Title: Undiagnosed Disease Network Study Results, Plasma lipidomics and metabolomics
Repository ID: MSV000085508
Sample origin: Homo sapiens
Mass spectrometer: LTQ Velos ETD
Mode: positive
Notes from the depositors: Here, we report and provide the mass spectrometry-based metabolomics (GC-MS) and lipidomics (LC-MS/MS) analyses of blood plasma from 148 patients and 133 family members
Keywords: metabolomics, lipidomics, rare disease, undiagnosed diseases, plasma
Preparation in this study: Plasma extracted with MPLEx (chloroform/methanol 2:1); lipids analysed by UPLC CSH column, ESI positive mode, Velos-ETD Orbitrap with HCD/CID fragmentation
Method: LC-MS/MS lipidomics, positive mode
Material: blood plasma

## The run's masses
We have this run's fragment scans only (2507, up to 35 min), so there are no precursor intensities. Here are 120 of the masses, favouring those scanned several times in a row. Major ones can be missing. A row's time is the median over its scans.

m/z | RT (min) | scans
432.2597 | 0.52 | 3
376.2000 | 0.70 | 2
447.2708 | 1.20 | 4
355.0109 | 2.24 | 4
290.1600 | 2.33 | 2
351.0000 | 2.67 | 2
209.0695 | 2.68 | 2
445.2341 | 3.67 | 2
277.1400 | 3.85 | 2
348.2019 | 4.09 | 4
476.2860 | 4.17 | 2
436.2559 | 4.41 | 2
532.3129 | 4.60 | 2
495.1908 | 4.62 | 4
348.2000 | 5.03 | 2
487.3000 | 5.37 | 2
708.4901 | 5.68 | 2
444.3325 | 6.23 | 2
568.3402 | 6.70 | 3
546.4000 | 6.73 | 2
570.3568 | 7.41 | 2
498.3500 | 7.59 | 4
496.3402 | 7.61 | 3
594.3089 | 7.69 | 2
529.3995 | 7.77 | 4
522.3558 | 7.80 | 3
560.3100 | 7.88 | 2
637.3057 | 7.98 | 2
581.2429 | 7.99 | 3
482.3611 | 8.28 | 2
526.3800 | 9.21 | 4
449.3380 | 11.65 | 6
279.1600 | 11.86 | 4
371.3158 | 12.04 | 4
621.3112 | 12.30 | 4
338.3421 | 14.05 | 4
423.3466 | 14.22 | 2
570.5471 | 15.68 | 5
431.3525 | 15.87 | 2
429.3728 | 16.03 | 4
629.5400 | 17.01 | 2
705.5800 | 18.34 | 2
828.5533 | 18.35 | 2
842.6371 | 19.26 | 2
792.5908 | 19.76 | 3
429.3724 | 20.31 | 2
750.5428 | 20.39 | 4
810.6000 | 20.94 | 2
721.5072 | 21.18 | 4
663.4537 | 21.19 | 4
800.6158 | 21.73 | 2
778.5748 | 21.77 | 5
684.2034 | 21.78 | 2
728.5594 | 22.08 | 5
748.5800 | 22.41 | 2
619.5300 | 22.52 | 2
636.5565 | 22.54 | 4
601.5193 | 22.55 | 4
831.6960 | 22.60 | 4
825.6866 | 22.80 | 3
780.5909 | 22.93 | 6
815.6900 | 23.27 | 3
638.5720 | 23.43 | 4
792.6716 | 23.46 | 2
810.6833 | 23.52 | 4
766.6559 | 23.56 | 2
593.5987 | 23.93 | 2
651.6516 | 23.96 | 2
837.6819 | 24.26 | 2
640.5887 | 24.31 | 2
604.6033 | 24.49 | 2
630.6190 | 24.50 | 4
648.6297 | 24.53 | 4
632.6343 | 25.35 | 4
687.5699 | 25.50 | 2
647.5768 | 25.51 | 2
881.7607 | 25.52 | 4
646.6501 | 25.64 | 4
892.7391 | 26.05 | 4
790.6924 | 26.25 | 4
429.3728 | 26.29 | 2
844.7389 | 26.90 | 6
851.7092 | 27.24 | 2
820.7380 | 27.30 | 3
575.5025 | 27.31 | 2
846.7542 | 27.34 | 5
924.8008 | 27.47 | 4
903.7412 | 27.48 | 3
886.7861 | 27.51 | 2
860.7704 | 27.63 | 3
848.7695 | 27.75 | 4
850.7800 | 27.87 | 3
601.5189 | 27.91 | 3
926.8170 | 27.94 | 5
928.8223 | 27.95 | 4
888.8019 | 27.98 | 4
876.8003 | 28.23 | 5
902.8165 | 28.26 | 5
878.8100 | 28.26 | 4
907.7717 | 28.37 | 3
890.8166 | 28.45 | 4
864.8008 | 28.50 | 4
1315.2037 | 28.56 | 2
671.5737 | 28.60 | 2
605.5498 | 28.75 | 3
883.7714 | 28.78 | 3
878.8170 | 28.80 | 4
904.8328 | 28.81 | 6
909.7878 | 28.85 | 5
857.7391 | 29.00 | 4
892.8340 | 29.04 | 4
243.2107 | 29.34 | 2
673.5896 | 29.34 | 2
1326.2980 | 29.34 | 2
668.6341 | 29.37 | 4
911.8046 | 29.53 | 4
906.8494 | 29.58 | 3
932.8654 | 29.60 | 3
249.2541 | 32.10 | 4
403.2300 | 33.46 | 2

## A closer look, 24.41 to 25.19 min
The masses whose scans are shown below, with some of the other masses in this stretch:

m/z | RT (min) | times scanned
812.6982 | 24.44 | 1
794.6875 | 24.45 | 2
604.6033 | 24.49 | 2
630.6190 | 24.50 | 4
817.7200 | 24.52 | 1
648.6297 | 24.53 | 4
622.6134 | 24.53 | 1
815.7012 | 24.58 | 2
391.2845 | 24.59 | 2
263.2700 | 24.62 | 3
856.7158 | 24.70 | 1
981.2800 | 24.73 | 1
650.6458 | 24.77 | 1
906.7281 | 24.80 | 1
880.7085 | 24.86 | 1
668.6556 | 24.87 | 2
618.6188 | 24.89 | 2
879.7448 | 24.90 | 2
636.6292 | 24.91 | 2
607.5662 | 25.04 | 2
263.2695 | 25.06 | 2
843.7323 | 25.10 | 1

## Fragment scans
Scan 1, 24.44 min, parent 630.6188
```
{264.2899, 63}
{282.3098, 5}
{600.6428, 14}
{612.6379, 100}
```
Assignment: The ion is C42H80NO2+. A better scan would help confirm this. Some main peaks are unassigned, so the spectrum may be mixed.

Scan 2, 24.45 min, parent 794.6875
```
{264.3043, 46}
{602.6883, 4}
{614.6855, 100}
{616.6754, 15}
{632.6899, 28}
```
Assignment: Tentative composition C48H92NO7+. A better scan would help confirm this.

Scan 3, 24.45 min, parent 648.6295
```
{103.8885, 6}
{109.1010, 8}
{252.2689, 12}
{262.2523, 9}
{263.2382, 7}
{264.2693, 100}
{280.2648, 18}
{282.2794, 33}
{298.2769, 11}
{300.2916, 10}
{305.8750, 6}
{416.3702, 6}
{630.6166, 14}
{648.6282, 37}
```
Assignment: Lipid: Cer 18:1;O2/24:1 (C42H81NO3, [M+H]+). Double-bond positions are not determined.
Fragment ions: 109.1010 C8H13+; 252.2689 C17H34N+; 262.2523 C18H32N+; 263.2382 C18H31O+; 264.2693 C18H34N+; 280.2648 C18H34NO+; 282.2794 C18H36NO+; 300.2916 C18H38NO2+; 630.6166 C42H80NO2+ loss of H2O; 648.6282 C42H82NO3+ (precursor)

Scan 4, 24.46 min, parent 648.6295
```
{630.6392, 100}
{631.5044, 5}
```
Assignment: The ion is C42H82NO3+. A better scan would help confirm this. Some main peaks are unassigned, so the spectrum may be mixed.

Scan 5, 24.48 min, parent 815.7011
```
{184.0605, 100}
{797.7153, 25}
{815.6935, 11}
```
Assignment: Tentative composition C47H96N2O6P+.

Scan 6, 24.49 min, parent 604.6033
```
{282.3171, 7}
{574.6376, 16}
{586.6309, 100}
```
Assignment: Tentative composition C40H78NO2+. A better scan would help confirm this. Some main peaks are unassigned, so the spectrum may be mixed.

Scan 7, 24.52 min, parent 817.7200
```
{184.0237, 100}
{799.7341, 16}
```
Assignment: Tentative composition C47H98N2O6P+. A better scan would help confirm this.

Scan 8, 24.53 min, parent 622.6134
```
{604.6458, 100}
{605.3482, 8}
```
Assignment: The ion is C40H80NO3+. A better scan would help confirm this. Some main peaks are unassigned, so the spectrum may be mixed.

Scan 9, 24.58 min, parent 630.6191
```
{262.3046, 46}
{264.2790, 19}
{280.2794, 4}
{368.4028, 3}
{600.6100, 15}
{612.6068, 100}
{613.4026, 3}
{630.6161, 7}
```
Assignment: Elutes with scan 3, and the two masses fit one molecule, C42H81NO3, as [M+H]+ there and [M+H-H2O]+ here. That would make the ion C42H80NO2+.
Fragment ions: 600.6100 C41H78NO+ loss of CH2O; 612.6068 C42H78NO+ loss of H2O; 630.6161 C42H80NO2+ (precursor)

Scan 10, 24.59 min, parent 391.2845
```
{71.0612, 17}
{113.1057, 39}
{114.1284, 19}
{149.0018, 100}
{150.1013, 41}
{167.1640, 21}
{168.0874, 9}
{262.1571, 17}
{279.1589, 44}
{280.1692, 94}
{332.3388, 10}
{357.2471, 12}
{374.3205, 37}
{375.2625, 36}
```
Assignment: Tentative composition C24H39O4+. Some main peaks are unassigned, so the spectrum may be mixed.

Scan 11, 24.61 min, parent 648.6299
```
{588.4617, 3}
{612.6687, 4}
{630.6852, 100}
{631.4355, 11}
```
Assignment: The ion is C42H82NO3+. A better scan would help confirm this. Some main peaks are unassigned, so the spectrum may be mixed.

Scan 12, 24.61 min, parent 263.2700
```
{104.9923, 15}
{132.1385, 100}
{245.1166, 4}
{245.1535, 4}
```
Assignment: Tentative composition C14H35N2O2+.
Fragment ions: 132.1385 C7H18NO+

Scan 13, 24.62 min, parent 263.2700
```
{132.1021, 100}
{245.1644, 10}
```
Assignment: Tentative composition C14H35N2O2+. A better scan would help confirm this.
Fragment ions: 132.1021 C6H14NO2+

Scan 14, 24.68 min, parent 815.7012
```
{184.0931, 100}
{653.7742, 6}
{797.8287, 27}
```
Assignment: Tentative composition C47H96N2O6P+.

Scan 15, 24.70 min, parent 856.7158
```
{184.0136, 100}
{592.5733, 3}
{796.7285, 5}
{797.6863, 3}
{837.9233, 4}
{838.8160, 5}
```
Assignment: Tentative composition C50H99NO7P+. A better scan would help confirm this.

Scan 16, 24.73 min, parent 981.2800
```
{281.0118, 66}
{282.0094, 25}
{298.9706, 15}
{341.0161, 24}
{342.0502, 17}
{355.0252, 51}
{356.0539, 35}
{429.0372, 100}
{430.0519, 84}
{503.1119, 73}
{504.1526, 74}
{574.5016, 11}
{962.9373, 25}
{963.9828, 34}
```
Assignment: Likely siloxane background ion. A better scan would help confirm this.

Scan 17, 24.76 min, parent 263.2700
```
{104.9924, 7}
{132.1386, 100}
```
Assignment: Tentative composition C14H35N2O2+.
Fragment ions: 132.1386 C7H18NO+

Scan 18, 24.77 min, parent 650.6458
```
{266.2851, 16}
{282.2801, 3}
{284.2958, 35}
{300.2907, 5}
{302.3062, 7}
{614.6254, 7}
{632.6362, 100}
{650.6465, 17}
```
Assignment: Tentatively the lipid Cer 42:1;O2 (C42H83NO3, [M+H]+).
Fragment ions: 266.2851 C18H36N+; 284.2958 C18H38NO+; 300.2907 C18H38NO2+; 302.3062 C18H40NO2+; 614.6254 C42H80NO+ loss of 2 H2O; 632.6362 C42H82NO2+ loss of H2O; 650.6465 C42H84NO3+ (precursor)

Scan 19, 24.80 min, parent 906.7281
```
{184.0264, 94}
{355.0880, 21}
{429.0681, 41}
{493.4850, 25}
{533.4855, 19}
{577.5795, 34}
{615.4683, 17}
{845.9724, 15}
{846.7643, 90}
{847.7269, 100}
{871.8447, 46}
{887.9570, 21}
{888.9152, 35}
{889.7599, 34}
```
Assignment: Tentative composition C54H101NO7P+. A better scan would help confirm this.

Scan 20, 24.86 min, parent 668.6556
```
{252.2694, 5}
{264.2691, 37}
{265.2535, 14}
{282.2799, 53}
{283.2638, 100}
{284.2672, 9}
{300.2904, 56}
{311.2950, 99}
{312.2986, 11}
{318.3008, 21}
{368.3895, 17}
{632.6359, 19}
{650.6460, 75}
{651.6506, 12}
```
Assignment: Probably Cer 42:0;O3, C42H85NO4, as [M+H]+.
Fragment ions: 252.2694 C17H34N+; 264.2691 C18H34N+; 265.2535 C18H33O+; 282.2799 C18H36NO+; 283.2638 C18H35O2+; 300.2904 C18H38NO2+; 311.2950 C20H39O2+; 318.3008 C18H40NO3+; 368.3895 C24H50NO+; 632.6359 C42H82NO2+ loss of 2 H2O; 650.6460 C42H84NO3+ loss of H2O

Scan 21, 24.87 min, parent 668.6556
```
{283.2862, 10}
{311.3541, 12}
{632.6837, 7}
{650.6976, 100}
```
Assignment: Likely inorganic or metal-containing ion.

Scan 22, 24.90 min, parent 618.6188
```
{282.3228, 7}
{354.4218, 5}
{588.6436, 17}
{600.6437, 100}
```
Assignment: Tentative composition C41H80NO2+. A better scan would help confirm this. Some main peaks are unassigned, so the spectrum may be mixed.

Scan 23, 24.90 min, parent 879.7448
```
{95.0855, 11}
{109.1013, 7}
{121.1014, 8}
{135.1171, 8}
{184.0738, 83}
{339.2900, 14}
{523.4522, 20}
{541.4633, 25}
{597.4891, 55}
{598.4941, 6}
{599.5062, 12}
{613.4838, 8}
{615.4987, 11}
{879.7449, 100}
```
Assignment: Small ions: 135.1171 C10H15+, 121.1014 C9H13+, 109.1013 C8H13+, 95.0855 C7H11+.

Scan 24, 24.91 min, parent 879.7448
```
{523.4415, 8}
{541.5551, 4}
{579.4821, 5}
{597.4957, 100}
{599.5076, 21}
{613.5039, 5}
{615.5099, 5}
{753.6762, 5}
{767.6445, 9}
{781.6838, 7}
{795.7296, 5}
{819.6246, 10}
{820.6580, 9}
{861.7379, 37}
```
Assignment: Tentative composition C57H99O6+.

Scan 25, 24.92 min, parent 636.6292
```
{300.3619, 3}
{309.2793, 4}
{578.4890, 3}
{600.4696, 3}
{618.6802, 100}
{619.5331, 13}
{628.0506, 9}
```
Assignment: The ion is C41H82NO3+. A better scan would help confirm this.

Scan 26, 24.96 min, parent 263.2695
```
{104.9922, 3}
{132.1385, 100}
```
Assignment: Tentative composition C14H35N2O2+.
Fragment ions: 132.1385 C7H18NO+

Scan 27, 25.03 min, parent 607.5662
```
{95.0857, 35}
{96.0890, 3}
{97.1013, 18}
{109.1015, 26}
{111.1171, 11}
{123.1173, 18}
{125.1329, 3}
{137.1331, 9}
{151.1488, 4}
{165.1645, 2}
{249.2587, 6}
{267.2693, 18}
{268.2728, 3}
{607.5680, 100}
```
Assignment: The ion is C39H75O4+. Class: Glycerolipids.
Fragment ions: 95.0857 C7H11+; 97.1013 C7H13+; 109.1015 C8H13+; 111.1171 C8H15+; 123.1173 C9H15+; 125.1329 C9H17+; 137.1331 C10H17+; 151.1488 C11H19+; 165.1645 C12H21+; 249.2587 C18H33+; 267.2693 C18H35O+; 607.5680 C39H75O4+ (precursor)

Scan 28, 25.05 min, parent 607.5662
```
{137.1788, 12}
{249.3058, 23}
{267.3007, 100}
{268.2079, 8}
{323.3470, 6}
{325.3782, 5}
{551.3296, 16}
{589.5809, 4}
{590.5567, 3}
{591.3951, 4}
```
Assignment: The ion is C39H75O4+. A better scan would help confirm this.

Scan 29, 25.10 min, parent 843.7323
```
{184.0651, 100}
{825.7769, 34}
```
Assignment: Tentatively the lipid SM 44:1;O2 (C49H100N2O6P, [M]+). A better scan would help confirm this.

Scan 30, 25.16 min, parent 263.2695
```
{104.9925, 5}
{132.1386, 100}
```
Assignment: Tentative composition C14H35N2O2+.
Fragment ions: 132.1386 C7H18NO+

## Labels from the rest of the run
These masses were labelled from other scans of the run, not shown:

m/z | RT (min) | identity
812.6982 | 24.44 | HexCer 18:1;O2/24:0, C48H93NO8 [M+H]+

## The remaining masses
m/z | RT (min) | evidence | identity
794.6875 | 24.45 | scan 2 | tentatively C48H92NO7+
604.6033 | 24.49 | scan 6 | tentatively C40H78NO2+ (the spectrum may be mixed)
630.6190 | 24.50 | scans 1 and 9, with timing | probably [M+H-H2O]+ of the molecule that gives 648.6297 (Cer 18:1;O2/24:1)
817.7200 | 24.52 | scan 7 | tentatively C47H98N2O6P+
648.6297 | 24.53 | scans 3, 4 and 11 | Cer 18:1;O2/24:1, C42H81NO3 [M+H]+
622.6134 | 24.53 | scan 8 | probably C40H80NO3+ (the spectrum may be mixed)
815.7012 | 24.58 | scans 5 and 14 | tentatively C47H96N2O6P+
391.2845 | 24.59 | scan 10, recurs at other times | tentatively C24H39O4+ (the spectrum may be mixed) (perhaps background, or a peak's tail)
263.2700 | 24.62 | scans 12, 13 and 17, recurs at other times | tentatively C14H35N2O2+ (perhaps background, or a peak's tail)
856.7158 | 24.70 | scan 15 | tentatively C50H99NO7P+
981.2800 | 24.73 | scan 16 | probably a siloxane background ion
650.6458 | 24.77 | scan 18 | tentatively Cer 42:1;O2, C42H83NO3 [M+H]+
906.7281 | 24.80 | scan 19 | tentatively C54H101NO7P+
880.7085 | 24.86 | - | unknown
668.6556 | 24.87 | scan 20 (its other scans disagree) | likely Cer 42:0;O3, C42H85NO4 [M+H]+
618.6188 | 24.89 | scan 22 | tentatively C41H80NO2+ (the spectrum may be mixed)
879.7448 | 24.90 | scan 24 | tentatively C57H99O6+
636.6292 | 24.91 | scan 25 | probably C41H82NO3+
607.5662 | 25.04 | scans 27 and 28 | C39H75O4+
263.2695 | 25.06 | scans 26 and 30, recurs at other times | tentatively C14H35N2O2+ (perhaps background, or a peak's tail)
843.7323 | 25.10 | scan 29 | tentatively SM 44:1;O2, C49H100N2O6P [M]+

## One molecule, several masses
- At 24.53 min, 2 masses probably come from one molecule, Cer 18:1;O2/24:1 (C42H81NO3): 648.6297 [M+H]+ and 630.6190 [M+H-H2O]+.